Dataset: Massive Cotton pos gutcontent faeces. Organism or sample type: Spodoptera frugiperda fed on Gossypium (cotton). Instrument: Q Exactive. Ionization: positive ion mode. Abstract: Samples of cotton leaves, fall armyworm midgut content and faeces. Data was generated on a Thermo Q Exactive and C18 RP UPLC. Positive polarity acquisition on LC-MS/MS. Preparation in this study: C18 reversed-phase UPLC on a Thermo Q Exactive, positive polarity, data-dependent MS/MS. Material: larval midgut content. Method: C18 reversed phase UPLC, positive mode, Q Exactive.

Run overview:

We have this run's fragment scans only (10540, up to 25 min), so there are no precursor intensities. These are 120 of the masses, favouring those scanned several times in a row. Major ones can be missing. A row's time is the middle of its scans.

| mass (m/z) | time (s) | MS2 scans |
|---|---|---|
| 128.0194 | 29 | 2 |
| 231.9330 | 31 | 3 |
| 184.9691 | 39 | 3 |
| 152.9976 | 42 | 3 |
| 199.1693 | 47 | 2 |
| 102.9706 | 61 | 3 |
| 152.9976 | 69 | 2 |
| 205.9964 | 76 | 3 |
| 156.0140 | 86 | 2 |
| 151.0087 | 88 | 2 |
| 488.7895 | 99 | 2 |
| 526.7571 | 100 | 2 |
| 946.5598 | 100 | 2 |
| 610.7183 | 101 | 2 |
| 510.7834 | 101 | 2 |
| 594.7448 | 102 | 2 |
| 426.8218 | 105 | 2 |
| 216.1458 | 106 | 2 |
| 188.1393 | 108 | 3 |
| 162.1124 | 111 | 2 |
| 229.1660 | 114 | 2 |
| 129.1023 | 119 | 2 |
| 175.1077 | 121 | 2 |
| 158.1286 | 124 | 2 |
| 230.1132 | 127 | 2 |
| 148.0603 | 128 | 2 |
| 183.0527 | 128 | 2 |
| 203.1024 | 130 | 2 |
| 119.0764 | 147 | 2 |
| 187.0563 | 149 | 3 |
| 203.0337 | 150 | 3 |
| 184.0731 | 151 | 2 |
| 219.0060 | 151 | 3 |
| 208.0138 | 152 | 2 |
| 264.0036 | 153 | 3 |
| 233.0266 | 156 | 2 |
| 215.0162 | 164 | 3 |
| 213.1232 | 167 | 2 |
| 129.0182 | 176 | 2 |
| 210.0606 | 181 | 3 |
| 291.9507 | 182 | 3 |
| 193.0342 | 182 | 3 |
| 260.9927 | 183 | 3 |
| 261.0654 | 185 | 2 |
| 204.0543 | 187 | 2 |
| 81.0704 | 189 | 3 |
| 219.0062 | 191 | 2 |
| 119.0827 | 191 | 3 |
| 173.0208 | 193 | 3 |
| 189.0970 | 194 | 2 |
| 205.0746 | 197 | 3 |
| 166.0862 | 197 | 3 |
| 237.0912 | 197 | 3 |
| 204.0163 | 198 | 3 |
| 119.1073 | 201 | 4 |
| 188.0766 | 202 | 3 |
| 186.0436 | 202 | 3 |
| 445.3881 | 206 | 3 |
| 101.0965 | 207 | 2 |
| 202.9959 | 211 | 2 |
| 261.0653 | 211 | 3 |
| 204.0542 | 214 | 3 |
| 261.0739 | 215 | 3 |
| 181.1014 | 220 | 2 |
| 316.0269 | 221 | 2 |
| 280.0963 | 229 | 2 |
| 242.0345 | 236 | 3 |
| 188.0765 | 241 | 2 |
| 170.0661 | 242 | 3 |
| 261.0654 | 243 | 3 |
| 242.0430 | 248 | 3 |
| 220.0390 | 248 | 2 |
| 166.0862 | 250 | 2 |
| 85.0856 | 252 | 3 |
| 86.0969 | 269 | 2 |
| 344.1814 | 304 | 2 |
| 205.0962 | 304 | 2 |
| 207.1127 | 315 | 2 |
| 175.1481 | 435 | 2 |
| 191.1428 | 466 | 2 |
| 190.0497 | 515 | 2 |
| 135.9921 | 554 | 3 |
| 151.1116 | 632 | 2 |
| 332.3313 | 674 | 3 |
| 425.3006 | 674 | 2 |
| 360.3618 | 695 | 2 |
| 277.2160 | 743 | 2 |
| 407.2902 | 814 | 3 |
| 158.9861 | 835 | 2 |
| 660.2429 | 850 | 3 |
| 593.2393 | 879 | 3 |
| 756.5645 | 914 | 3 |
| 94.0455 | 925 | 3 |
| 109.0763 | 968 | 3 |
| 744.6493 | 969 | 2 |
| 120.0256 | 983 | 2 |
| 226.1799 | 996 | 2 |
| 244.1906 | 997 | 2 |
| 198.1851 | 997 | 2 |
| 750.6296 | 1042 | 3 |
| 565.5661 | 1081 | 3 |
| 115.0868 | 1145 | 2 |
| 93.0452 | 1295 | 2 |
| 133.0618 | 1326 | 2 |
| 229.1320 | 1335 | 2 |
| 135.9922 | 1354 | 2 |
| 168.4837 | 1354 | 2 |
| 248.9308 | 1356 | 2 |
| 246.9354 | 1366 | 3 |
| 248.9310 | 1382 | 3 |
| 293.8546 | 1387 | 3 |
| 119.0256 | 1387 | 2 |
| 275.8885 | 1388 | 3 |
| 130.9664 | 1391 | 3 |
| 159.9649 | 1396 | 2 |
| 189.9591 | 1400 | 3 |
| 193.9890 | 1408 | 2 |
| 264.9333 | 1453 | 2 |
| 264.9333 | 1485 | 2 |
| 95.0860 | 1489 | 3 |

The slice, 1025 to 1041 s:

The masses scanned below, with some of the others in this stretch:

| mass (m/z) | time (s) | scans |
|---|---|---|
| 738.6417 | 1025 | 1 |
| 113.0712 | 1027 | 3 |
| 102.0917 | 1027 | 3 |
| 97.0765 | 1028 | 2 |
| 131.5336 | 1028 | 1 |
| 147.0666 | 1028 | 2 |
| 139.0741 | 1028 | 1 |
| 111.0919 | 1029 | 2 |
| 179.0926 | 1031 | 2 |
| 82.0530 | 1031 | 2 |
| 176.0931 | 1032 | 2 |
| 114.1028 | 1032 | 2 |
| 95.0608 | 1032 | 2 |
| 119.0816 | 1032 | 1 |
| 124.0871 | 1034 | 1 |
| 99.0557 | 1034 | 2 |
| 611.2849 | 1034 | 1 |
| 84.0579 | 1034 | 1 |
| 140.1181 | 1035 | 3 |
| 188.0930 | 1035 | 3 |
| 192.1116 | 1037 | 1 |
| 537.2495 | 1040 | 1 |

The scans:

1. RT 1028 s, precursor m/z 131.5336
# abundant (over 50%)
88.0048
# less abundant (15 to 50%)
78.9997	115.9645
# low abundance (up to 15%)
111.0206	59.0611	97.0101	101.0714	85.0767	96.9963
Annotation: No confident formula. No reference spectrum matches.

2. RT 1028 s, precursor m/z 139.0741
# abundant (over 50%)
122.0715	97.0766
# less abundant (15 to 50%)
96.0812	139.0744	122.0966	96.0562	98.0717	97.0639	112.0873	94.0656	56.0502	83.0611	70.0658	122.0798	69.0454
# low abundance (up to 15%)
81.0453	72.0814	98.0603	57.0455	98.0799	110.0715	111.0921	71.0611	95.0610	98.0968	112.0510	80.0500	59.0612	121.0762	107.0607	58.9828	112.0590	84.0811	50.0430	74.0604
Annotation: Mass differences fit C2H2O to 97.0639. Fragments with one fitting formula: 122.0715 C6H8N3+, 112.0510 C4H6N3O+, 110.0715 C5H8N3+, 107.0607 C6H7N2+, 98.0717 C4H8N3+, 98.0603 C5H8NO+, 97.0766 C5H9N2+, 96.0562 C4H6N3+, 95.0610 C5H7N2+, 94.0656 C6H8N+, 83.0611 C4H7N2+, 81.0453 C4H5N2+, 80.0500 C5H6N+, 72.0814 C4H10N+, 71.0611 C3H7N2+, 70.0658 C4H8N+, 69.0454 C3H5N2+, 59.0612 C2H7N2+. Often a marker: 70.0658 (proline immonium); isomers are possible. No confident formula. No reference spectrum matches.

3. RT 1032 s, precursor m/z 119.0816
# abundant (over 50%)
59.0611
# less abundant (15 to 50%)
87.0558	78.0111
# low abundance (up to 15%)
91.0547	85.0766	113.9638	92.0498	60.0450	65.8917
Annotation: Best ion formula, uncertain: C4H11N2O2+. Confidence 0.83.
Fragment ions: m/z 59.0611 C2H7N2+ (loss of C2H4O2) | m/z 60.0450 C2H6NO+ (loss of C2H5NO) | m/z 87.0558 C3H7N2O+ (loss of CH4O)

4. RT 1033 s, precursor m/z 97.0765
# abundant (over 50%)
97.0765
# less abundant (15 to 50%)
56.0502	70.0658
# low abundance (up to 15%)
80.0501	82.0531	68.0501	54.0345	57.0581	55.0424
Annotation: Composition C5H9N2+; not identified further. Confidence 1.00.
Fragment ions: m/z 54.0345 C3H4N+ (loss of C2H5N) | m/z 56.0502 C3H6N+ (loss of C2H3N) | m/z 68.0501 C4H6N+ (loss of CH3N) | m/z 70.0658 C4H8N+ (loss of HCN) | m/z 80.0501 C5H6N+ (loss of NH3) | m/z 97.0765 C5H9N2+ (precursor)

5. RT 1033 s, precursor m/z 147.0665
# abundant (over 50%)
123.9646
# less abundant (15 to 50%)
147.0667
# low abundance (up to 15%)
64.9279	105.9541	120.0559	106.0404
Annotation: Composition C7H7N4+; not identified further. Possibly formed in the source. Some main peaks are unassigned, so the spectrum may be mixed.

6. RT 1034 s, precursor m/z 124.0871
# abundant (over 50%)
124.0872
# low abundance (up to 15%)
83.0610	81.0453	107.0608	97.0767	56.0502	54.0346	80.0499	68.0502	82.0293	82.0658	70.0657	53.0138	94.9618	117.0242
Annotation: Composition C6H10N3+; not identified further. Confidence 1.00.
Fragment ions: m/z 53.0138 C2HN2+ (loss of C4H9N) | m/z 54.0346 C3H4N+ (loss of C3H6N2) | m/z 56.0502 C3H6N+ (loss of C3H4N2) | m/z 68.0502 C4H6N+ (loss of C2H4N2) | m/z 70.0657 C4H8N+ (loss of C2H2N2) | m/z 80.0499 C5H6N+ (loss of CH4N2) | m/z 81.0453 C4H5N2+ (loss of C2H5N) | m/z 82.0658 C5H8N+ (loss of CH2N2) | m/z 83.0610 C4H7N2+ (loss of C2H3N) | m/z 97.0767 C5H9N2+ (loss of HCN) | m/z 107.0608 C6H7N2+ (loss of NH3) | m/z 124.0872 C6H10N3+ (precursor)

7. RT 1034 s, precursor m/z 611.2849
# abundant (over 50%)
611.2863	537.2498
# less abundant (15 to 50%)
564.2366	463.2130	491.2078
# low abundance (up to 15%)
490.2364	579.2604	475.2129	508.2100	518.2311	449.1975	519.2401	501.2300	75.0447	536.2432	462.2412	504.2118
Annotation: C35H39N4O6+; most likely C35H38N4O6 as [M+H]+. No structure assigned. Confidence 0.94. Class: Tetrapyrroles and derivatives.
Ranked candidates for C35H38N4O6 [M+H]+: 0.41 CCC1c2cc3[nH]c4c(c3C)C(=O)C(C(=O)OC)c4c3nc(cc4[nH]c(cc(n2)C1C)c(C(C)=O)c4C)C(C)C3CCC(=O)O | 0.07 CCc1c(C=O)c2[nH]c1=Cc1[nH]c3c(c1C)C(=O)C(C(=O)OC)C3=C1NC(=Cc3[nH]c(c(C)c3C)C=2)C(C)C1CCC(=O)OC | 0.04 CCc1c(C)c2[nH]c1=Cc1[nH]c3c(c1C)C(=O)C(C(=O)OC)C3=C1NC(=Cc3[nH]c(c(C=O)c3C)C=2)C(C)C1CCC(=O)OC | 0.04 CCc1c2[nH]c(c1C)C=C1NC(=C3c4[nH]c(c(C)c4C(=O)C3C(=O)OC)C=c3[nH]c(c(C=O)c3CC)=C2)C(CCC(=O)O)C1C | 0.44 something else
Fragment ions: m/z 491.2078 C30H27N4O3+ | m/z 518.2311 C29H32N3O6+ (loss of C6H7N) | m/z 519.2401 C32H31N4O3+ (loss of C3H8O3) | m/z 537.2498 C32H33N4O4+ (loss of C3H6O2) | m/z 564.2366 C33H32N4O5+• | m/z 579.2604 C34H35N4O5+ (loss of CH4O) | m/z 611.2863 C35H39N4O6+ (precursor)

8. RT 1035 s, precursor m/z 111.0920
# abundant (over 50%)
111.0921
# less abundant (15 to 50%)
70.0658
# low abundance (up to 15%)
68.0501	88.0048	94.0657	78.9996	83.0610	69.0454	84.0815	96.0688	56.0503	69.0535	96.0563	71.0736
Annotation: Composition C6H11N2+; not identified further. Confidence 1.00.
Fragment ions: m/z 56.0503 C3H6N+ (loss of C3H5N) | m/z 68.0501 C4H6N+ (loss of C2H5N) | m/z 69.0454 C3H5N2+ (loss of C3H6) | m/z 70.0658 C4H8N+ (loss of C2H3N) | m/z 83.0610 C4H7N2+ (loss of C2H4) | m/z 84.0815 C5H10N+ (loss of HCN) | m/z 94.0657 C6H8N+ (loss of NH3) | m/z 111.0921 C6H11N2+ (precursor)

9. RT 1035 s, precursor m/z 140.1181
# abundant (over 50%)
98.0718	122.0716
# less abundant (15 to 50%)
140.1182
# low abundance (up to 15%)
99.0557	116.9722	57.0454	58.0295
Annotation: Composition C7H14N3+; not identified further. Confidence 1.00.
Fragment ions: m/z 57.0454 C2H5N2+ (loss of C5H9N) | m/z 98.0718 C4H8N3+ (loss of C3H6) | m/z 140.1182 C7H14N3+ (precursor)

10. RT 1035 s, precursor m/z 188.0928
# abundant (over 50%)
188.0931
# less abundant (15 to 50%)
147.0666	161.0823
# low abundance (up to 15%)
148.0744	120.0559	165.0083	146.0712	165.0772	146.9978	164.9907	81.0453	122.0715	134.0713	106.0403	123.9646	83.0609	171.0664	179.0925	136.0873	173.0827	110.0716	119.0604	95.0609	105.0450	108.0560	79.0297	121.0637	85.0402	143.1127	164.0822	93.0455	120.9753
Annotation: Composition C9H10N5+; not identified further. Confidence 0.98.
Fragment ions: m/z 81.0453 C4H5N2+ | m/z 83.0609 C4H7N2+ | m/z 95.0609 C5H7N2+ (loss of C4H3N3) | m/z 106.0403 C5H4N3+ (loss of C4H6N2) | m/z 110.0716 C5H8N3+ (loss of C4H2N2) | m/z 119.0604 C7H7N2+ (loss of C2H3N3) | m/z 120.0559 C6H6N3+ (loss of C3H4N2) | m/z 122.0715 C6H8N3+ (loss of C3H2N2) | m/z 134.0713 C7H8N3+ (loss of C2H2N2) | m/z 146.0712 C8H8N3+ (loss of CH2N2) | m/z 147.0666 C7H7N4+ (loss of C2H3N) | m/z 148.0744 C7H8N4+• | m/z 161.0823 C8H9N4+ (loss of HCN) | m/z 171.0664 C9H7N4+ (loss of NH3) | m/z 188.0931 C9H10N5+ (precursor)

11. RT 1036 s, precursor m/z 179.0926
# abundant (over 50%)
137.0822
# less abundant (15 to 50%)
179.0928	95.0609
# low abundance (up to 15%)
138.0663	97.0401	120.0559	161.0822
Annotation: Composition C8H11N4O+; not identified further. Confidence 1.00.
Fragment ions: m/z 95.0609 C5H7N2+ (loss of C3H4N2O) | m/z 137.0822 C6H9N4+ (loss of C2H2O) | m/z 179.0928 C8H11N4O+ (precursor)

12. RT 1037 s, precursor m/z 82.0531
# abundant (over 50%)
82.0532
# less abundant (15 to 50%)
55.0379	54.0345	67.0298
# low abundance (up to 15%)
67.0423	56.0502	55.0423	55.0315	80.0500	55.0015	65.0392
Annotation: Mass differences fit HCN to 55.0423. Fragments with one fitting formula: 67.0298 C3H3N2+, 54.0345 C3H4N+. No confident formula. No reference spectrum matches.

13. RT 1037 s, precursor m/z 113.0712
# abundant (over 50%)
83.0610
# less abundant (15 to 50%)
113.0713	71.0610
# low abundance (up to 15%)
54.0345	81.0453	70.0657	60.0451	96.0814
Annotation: Composition C5H9N2O+; not identified further. Confidence 1.00.
Ranked candidates for C5H8N2O [M+H]+: 0.24 2H-pyrimidin-1-ylmethanol, OCN1C=CC=NC1 | 0.03 N#CCCN1COC1 (in silico) | 0.73 something else
Fragment ions: m/z 54.0345 C3H4N+ (loss of C2H5NO) | m/z 60.0451 C2H6NO+ (loss of C3H3N) | m/z 70.0657 C4H8N+ (loss of HNCO) | m/z 71.0610 C3H7N2+ (loss of C2H2O) | m/z 81.0453 C4H5N2+ (loss of CH4O) | m/z 83.0610 C4H7N2+ (loss of CH2O) | m/z 113.0713 C5H9N2O+ (precursor)

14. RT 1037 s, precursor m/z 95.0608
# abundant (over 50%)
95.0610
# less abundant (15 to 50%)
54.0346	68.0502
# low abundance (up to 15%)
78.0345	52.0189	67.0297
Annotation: Composition C5H7N2+; not identified further. Confidence 1.00.
Fragment ions: m/z 52.0189 C3H2N+ (loss of C2H5N) | m/z 54.0346 C3H4N+ (loss of C2H3N) | m/z 68.0502 C4H6N+ (loss of HCN) | m/z 78.0345 C5H4N+ (loss of NH3) | m/z 95.0610 C5H7N2+ (precursor)

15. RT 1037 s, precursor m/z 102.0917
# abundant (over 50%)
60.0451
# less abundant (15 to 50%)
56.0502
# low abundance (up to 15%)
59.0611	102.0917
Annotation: Composition C5H12NO+; not identified further. Confidence 0.96.
Fragment ions: m/z 56.0502 C3H6N+ (loss of C2H6O) | m/z 60.0451 C2H6NO+ (loss of C3H6) | m/z 102.0917 C5H12NO+ (precursor)

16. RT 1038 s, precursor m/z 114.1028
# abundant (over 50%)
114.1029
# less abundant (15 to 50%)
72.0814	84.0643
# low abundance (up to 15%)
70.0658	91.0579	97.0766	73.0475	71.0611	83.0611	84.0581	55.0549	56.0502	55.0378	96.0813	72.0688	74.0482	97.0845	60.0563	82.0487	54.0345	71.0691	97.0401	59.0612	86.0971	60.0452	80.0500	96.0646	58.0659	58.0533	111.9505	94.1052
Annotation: Composition C5H12N3+; not identified further. Confidence 0.93.
Fragment ions: m/z 54.0345 C3H4N+ (loss of C2H8N2) | m/z 55.0549 C4H7+ (loss of CH5N3) | m/z 56.0502 C3H6N+ (loss of C2H6N2) | m/z 58.0659 C3H8N+ (loss of C2H4N2) | m/z 59.0612 C2H7N2+ (loss of C3H5N) | m/z 70.0658 C4H8N+ (loss of CH4N2) | m/z 71.0611 C3H7N2+ (loss of C2H5N) | m/z 72.0814 C4H10N+ (loss of CH2N2) | m/z 83.0611 C4H7N2+ (loss of CH5N) | m/z 97.0766 C5H9N2+ (loss of NH3) | m/z 114.1029 C5H12N3+ (precursor)

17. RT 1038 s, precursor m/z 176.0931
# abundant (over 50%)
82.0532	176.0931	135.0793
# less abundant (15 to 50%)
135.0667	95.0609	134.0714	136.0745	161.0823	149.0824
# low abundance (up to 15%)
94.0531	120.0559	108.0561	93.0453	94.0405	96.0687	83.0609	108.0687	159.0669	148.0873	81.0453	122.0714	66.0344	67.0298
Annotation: Composition C8H10N5+; not identified further. Confidence 0.99.
Fragment ions: m/z 81.0453 C4H5N2+ (loss of C4H5N3) | m/z 83.0609 C4H7N2+ (loss of C4H3N3) | m/z 93.0453 C5H5N2+ (loss of C3H5N3) | m/z 94.0405 C4H4N3+ (loss of C4H6N2) | m/z 94.0531 C5H6N2+• | m/z 95.0609 C5H7N2+ (loss of C3H3N3) | m/z 108.0561 C5H6N3+ (loss of C3H4N2) | m/z 120.0559 C6H6N3+ (loss of C2H4N2) | m/z 134.0714 C7H8N3+ (loss of CH2N2) | m/z 135.0667 C6H7N4+ (loss of C2H3N) | m/z 135.0793 C7H9N3+• | m/z 136.0745 C6H8N4+• | m/z 149.0824 C7H9N4+ (loss of HCN) | m/z 159.0669 C8H7N4+ (loss of NH3) | m/z 176.0931 C8H10N5+ (precursor)

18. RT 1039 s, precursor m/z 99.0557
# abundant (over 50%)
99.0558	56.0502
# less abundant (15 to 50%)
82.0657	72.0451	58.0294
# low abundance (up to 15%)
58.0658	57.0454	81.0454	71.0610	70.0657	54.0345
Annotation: Composition C4H7N2O+; not identified further. Confidence 0.99.
Fragment ions: m/z 56.0502 C3H6N+ (loss of HNCO) | m/z 57.0454 C2H5N2+ (loss of C2H2O) | m/z 58.0294 C2H4NO+ (loss of C2H3N) | m/z 71.0610 C3H7N2+ (loss of CO) | m/z 72.0451 C3H6NO+ (loss of HCN) | m/z 81.0454 C4H5N2+ (loss of H2O) | m/z 99.0558 C4H7N2O+ (precursor)

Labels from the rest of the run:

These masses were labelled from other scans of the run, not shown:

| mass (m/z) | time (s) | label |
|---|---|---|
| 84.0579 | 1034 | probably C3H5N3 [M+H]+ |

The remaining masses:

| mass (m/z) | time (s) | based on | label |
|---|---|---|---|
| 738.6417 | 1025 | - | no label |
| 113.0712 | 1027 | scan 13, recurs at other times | C5H9N2O+ (perhaps background, or a peak's tail) |
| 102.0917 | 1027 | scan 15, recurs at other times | C5H12NO+ (perhaps background, or a peak's tail) |
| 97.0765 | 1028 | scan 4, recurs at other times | C5H9N2+ (perhaps background, or a peak's tail) |
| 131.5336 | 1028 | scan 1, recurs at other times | no label (perhaps background, or a peak's tail) |
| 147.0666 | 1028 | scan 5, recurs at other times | probably C7H7N4+ (the spectrum may be mixed) (perhaps background, or a peak's tail) |
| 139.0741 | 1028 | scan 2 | no label |
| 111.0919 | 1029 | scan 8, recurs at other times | C6H11N2+ (perhaps background, or a peak's tail) |
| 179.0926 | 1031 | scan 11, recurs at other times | C8H11N4O+ (perhaps background, or a peak's tail) |
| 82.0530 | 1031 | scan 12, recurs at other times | no label (perhaps background, or a peak's tail) |
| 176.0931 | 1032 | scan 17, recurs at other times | C8H10N5+ (perhaps background, or a peak's tail) |
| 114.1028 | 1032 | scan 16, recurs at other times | C5H12N3+ (perhaps background, or a peak's tail) |
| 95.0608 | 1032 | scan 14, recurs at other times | C5H7N2+ (perhaps background, or a peak's tail) |
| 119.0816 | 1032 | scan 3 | tentatively C4H11N2O2+ |
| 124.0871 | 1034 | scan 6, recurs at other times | C6H10N3+ (perhaps background, or a peak's tail) |
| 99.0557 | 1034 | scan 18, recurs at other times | C4H7N2O+ (perhaps background, or a peak's tail) |
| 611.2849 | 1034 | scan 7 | probably C35H38N4O6 [M+H]+ |
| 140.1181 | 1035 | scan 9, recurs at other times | C7H14N3+ (perhaps background, or a peak's tail) |
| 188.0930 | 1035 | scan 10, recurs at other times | C9H10N5+ (perhaps background, or a peak's tail) |
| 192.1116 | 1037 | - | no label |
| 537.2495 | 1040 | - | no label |